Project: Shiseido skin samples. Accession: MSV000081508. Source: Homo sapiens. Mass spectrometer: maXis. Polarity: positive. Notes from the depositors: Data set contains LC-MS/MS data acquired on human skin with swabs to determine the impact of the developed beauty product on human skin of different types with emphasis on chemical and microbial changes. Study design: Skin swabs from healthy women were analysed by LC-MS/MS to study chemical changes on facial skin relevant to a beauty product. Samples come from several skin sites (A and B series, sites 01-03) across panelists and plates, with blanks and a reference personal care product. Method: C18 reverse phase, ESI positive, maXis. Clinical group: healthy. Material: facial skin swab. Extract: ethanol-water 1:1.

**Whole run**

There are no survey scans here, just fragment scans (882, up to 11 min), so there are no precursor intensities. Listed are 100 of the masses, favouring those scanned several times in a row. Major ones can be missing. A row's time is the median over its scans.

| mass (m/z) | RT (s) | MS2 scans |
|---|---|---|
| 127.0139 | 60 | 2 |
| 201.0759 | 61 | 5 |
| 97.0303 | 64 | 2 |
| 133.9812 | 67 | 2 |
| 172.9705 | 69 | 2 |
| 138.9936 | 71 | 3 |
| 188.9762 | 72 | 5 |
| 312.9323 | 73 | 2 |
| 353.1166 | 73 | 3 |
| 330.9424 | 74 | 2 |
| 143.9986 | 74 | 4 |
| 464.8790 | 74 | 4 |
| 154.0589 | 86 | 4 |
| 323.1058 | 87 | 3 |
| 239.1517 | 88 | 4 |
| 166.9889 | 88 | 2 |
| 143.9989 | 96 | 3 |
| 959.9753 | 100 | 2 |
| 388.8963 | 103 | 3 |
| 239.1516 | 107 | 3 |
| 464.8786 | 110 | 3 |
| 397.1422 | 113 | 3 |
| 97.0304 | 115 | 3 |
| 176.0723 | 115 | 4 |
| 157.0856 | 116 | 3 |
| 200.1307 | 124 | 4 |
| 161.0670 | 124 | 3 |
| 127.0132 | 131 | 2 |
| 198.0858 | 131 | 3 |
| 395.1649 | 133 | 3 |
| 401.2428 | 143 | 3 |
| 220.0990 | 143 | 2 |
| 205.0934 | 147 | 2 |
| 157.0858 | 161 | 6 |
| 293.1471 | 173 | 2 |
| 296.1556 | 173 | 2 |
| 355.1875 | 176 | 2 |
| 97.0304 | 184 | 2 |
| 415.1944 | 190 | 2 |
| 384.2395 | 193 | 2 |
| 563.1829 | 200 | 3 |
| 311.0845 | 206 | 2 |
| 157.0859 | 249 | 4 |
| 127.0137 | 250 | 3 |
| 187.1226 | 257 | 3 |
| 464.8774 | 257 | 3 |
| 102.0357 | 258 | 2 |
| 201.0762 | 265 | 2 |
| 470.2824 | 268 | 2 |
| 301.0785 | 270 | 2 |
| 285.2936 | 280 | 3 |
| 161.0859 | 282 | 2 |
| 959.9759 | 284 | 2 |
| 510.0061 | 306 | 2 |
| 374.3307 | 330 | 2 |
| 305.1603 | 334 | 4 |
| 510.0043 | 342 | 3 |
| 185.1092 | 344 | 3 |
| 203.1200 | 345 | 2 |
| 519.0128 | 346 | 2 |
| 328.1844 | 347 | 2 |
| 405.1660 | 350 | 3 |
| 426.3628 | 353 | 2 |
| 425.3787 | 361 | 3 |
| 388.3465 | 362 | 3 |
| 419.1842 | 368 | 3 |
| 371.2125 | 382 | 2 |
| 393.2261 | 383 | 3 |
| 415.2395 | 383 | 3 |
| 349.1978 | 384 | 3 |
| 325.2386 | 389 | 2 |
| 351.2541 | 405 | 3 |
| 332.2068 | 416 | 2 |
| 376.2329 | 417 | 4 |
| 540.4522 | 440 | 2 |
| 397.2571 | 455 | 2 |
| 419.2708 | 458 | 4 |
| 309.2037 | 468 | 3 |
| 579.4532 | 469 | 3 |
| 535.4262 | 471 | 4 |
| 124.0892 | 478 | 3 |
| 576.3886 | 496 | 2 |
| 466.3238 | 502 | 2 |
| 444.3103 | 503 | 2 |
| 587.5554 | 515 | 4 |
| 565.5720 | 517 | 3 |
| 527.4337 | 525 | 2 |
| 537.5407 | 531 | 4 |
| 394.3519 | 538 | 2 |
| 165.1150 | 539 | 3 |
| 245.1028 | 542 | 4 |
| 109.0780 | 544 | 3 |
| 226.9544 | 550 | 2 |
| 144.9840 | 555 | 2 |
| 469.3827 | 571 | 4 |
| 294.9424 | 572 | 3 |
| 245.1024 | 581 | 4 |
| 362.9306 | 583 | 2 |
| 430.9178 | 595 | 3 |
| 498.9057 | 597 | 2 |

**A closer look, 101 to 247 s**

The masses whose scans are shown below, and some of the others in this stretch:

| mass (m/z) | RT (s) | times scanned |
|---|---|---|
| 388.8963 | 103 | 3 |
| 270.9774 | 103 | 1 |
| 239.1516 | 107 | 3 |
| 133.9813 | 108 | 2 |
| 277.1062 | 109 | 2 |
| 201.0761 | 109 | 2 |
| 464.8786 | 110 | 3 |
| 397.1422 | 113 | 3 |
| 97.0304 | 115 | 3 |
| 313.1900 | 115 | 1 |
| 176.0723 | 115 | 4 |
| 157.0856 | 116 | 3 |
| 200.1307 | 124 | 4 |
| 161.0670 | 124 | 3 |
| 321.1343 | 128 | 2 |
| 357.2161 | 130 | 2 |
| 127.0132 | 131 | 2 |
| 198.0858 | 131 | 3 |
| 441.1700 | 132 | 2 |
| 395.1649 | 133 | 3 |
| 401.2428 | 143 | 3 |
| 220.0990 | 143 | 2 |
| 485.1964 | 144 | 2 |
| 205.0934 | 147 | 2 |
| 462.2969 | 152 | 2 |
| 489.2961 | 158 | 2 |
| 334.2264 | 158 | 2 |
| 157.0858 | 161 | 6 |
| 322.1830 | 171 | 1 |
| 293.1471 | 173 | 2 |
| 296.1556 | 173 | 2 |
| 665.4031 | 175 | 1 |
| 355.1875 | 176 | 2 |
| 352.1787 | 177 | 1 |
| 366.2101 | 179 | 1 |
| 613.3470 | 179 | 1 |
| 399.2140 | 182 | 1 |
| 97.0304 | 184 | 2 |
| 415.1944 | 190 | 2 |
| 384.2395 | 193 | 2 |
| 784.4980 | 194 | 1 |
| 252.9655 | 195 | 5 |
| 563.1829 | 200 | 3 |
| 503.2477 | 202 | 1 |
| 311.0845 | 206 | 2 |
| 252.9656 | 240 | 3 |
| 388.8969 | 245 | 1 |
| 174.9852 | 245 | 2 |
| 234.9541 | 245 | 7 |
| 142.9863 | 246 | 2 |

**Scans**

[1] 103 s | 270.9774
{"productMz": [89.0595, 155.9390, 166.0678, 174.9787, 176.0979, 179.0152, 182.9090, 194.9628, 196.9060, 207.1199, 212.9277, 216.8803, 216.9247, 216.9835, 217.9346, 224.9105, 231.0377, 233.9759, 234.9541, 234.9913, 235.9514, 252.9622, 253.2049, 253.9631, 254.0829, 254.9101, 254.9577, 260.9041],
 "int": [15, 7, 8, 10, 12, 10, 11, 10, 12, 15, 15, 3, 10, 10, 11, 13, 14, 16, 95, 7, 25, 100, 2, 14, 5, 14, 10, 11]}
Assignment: Mass differences fit 2 H2O to 234.9541. No confident formula. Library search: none.

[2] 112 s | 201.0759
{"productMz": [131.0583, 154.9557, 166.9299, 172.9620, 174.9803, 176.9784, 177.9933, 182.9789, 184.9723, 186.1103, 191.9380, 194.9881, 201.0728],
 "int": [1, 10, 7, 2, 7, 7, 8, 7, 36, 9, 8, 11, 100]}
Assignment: Reads as inorganic or metal-containing ion. This scan alone may not settle the call.

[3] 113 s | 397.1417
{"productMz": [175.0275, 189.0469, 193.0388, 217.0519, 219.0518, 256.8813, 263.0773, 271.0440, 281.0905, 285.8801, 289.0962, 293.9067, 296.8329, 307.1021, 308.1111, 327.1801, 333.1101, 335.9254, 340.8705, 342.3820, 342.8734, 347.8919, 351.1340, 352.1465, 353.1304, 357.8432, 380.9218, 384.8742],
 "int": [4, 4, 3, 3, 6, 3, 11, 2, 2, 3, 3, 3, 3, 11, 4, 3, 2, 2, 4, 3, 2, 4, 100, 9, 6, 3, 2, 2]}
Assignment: Mass differences fit CH2O2 to 351.1340. Candidate ion formulas, none certain: C18H25N2O6S+, score 0.26. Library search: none.

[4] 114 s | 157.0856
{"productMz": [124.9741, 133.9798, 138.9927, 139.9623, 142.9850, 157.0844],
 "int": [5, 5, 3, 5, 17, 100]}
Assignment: Best ion formula, uncertain: C6H14NaO3+. This scan alone may not settle the call.

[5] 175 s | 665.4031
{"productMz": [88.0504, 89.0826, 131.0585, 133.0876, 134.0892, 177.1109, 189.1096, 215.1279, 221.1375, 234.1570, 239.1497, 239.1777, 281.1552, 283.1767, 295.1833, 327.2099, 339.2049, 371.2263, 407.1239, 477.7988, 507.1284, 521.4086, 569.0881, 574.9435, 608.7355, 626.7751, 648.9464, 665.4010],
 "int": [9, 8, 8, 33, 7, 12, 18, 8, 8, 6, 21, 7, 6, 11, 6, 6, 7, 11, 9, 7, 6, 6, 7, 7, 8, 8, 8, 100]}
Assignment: Best ion formula, uncertain: C29H61O16+. Another ion of the same compound would help confirm this.

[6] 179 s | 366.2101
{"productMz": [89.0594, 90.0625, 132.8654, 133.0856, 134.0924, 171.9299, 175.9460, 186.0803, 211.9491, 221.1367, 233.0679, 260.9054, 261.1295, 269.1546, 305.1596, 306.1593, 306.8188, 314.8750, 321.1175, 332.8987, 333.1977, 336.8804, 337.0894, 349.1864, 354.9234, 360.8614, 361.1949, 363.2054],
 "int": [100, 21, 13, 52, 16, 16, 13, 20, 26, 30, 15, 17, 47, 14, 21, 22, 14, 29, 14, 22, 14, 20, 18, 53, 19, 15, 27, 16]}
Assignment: Mass differences fit NH3 to 349.1864. No confident formula. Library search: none.

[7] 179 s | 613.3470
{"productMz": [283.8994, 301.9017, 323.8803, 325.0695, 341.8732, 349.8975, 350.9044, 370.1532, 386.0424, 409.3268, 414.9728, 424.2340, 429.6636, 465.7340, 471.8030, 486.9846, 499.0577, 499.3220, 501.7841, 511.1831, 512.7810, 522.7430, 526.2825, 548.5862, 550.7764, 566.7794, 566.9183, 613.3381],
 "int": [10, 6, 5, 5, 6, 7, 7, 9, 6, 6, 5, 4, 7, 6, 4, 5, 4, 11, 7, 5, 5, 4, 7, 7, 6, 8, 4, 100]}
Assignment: Best ion formula, uncertain: C26H54NaO14+. Another ion of the same compound would help confirm this.

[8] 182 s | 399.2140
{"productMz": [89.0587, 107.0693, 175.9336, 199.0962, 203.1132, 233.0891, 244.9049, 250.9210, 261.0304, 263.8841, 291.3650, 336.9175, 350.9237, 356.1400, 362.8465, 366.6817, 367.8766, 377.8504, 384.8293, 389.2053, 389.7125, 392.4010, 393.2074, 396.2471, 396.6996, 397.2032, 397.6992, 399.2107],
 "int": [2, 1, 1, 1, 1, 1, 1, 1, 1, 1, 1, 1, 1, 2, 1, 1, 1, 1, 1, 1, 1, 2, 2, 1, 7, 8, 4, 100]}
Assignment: No confident formula. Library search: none.

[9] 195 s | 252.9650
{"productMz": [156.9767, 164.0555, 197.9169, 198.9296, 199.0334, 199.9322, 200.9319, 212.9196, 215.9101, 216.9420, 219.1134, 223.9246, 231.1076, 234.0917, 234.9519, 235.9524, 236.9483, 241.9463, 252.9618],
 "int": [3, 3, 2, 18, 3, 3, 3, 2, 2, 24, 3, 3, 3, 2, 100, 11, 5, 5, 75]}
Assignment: Reads as inorganic or metal-containing ion.

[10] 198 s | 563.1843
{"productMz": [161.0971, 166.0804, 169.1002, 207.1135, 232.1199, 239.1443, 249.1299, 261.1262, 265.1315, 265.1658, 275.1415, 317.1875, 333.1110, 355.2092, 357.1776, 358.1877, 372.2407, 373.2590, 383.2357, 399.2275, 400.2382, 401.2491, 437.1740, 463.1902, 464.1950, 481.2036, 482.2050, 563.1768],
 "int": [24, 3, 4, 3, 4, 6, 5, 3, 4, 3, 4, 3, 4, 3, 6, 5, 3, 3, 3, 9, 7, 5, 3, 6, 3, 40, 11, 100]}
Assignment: Candidate ion formulas, none certain: C24H37O11P2+, score 0.15. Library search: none.

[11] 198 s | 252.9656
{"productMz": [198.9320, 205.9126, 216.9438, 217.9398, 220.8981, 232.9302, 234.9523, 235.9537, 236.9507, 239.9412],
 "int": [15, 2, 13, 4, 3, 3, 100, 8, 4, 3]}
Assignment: Reads as inorganic or metal-containing ion.

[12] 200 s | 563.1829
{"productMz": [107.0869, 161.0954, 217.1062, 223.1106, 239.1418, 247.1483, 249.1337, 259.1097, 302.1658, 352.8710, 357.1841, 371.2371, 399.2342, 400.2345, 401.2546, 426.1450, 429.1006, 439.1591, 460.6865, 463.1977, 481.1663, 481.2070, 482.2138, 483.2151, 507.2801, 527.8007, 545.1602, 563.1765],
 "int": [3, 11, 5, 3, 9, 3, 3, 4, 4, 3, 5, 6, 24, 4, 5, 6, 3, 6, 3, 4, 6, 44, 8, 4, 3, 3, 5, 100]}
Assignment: Candidate ion formulas, none certain: C24H37O11P2+, score 0.18. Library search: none.

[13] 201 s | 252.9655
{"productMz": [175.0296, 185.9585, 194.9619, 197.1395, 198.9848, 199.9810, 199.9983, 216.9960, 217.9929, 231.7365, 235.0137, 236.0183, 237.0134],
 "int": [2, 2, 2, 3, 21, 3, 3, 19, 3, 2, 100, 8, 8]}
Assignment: Reads as inorganic or metal-containing ion. This scan alone may not settle the call.

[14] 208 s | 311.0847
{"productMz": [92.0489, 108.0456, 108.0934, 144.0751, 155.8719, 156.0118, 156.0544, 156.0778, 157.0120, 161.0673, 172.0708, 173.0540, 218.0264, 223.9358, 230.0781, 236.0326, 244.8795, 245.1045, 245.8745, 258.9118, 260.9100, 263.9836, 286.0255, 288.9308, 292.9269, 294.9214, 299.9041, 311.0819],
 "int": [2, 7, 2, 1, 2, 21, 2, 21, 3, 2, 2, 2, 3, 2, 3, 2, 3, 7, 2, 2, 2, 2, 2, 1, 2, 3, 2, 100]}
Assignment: Tentatively Sulfadimethoxine, COc1cc(NS(=O)(=O)c2ccc(N)cc2)nc(OC)n1 (C12H14N4O4S, [M+H]+). Class: Benzene and substituted derivatives.
Peak assignments: m/z 92.0489 C6H6N+; m/z 108.0456 C6H6NO+; m/z 144.0751 C5H10N3O2+; m/z 156.0118 C6H6NO2S+; m/z 156.0544 C9H6N3+; m/z 156.0778 C6H10N3O2+; m/z 161.0673 C4H9N4O3+; m/z 172.0708 C6H10N3O3+; m/z 173.0540 C6H9N2O4+; m/z 218.0264 C11H8NO2S+; m/z 245.1045 C12H13N4O2+; m/z 311.0819 precursor
Candidates for C12H14N4O4S [M+H]+, with the chance of each: Sulfadimethoxine, COc1cc(NS(=O)(=O)c2ccc(N)cc2)nc(OC)n1, p=0.56; Sulfadoxine, COc1ncnc(NS(=O)(=O)c2ccc(N)cc2)c1OC, p=0.09; sulphamoprine, COc1cc(OC)nc(NS(=O)(=O)c2ccc(N)cc2)n1, p=0.07; something else, p=0.28

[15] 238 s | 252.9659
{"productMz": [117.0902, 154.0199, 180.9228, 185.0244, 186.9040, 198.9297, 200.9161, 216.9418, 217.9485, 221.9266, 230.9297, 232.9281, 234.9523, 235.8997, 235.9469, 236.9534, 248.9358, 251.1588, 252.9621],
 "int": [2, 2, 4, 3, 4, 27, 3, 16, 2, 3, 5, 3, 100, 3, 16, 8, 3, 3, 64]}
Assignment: Reads as inorganic or metal-containing ion.

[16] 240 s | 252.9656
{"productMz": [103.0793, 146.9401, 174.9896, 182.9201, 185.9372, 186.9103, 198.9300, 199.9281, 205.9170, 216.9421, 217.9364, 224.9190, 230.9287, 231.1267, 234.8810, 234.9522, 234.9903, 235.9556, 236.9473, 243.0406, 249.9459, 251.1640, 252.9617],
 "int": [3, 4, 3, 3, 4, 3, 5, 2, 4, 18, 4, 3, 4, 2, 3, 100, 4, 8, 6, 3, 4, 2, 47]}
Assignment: Reads as inorganic or metal-containing ion.

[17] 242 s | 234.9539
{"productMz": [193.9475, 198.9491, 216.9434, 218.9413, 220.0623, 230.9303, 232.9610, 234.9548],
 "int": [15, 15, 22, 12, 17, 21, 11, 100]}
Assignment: Reads as inorganic or metal-containing ion. This scan alone may not settle the call.

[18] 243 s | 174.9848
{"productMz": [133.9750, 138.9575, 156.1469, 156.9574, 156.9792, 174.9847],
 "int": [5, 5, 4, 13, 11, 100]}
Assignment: Reads as inorganic or metal-containing ion. This scan alone may not settle the call.

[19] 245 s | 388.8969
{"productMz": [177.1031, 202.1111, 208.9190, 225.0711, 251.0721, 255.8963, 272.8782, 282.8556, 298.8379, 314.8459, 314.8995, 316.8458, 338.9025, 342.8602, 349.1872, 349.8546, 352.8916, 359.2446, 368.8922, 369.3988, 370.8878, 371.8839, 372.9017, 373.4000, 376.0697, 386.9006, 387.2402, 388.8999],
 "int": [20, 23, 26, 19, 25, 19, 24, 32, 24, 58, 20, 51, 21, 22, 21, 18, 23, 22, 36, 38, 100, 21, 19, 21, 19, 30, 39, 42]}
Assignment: Mass differences fit H2O to 370.8878, HF to 368.8922, C2H2O3 to 314.8995. No confident formula. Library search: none.

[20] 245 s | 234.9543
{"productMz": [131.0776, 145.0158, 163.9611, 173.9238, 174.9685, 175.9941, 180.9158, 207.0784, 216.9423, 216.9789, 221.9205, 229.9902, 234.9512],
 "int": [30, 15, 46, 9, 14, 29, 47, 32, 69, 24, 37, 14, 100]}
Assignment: Reads as inorganic or metal-containing ion. This scan alone may not settle the call.

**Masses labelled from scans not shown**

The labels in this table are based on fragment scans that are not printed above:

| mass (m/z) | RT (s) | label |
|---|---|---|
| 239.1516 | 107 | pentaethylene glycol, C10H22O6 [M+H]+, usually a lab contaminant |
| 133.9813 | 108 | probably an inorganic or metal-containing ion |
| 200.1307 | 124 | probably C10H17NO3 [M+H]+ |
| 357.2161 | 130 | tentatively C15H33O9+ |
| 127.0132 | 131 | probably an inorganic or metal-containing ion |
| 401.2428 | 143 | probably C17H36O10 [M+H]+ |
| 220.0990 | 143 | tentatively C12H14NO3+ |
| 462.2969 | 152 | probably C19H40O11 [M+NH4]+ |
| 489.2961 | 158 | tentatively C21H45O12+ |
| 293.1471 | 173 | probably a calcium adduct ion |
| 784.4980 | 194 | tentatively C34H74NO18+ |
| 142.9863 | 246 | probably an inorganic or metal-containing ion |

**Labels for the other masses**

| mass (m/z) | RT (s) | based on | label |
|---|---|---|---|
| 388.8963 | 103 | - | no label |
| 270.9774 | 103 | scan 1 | no label |
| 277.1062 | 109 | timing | probably [M+K]+ of the molecule that gives 239.1516 (pentaethylene glycol), usually a lab contaminant |
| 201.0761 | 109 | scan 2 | probably an inorganic or metal-containing ion |
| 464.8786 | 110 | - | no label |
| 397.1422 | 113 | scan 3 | no label |
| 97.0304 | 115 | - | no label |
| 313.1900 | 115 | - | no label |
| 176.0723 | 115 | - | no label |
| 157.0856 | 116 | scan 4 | tentatively C6H14NaO3+ |
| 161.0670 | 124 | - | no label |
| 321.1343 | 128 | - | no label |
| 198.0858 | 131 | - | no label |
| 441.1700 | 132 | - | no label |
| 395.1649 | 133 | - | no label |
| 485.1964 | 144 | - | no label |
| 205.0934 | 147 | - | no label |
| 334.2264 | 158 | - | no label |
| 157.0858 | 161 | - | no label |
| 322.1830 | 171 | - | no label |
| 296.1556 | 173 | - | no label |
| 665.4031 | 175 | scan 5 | tentatively C29H61O16+ |
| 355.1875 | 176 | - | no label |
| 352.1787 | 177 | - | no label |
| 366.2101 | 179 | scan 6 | no label |
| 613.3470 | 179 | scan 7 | tentatively C26H54NaO14+ |
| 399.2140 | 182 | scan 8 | no label |
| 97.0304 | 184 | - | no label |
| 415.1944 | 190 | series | likely a PEG-type polymer or detergent, in a series with steps of C2H4O |
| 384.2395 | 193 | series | likely a PEG-type polymer or detergent, in a series with steps of C2H4O |
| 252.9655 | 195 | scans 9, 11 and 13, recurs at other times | probably an inorganic or metal-containing ion (perhaps background, or a peak's tail) |
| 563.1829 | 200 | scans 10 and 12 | no label |
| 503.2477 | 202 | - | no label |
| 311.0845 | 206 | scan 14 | tentatively Sulfadimethoxine, C12H14N4O4S [M+H]+, often an added standard |
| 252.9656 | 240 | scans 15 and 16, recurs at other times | probably an inorganic or metal-containing ion (perhaps background, or a peak's tail) |
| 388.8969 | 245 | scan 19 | no label |
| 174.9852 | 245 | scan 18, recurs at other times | probably an inorganic or metal-containing ion (perhaps background, or a peak's tail) |
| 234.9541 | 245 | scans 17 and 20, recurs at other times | probably an inorganic or metal-containing ion (perhaps background, or a peak's tail) |

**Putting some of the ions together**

- At 107 s, 2 masses probably come from one molecule, pentaethylene glycol (C10H22O6), usually a lab contaminant: 239.1516 [M+H]+ and 277.1062 [M+K]+.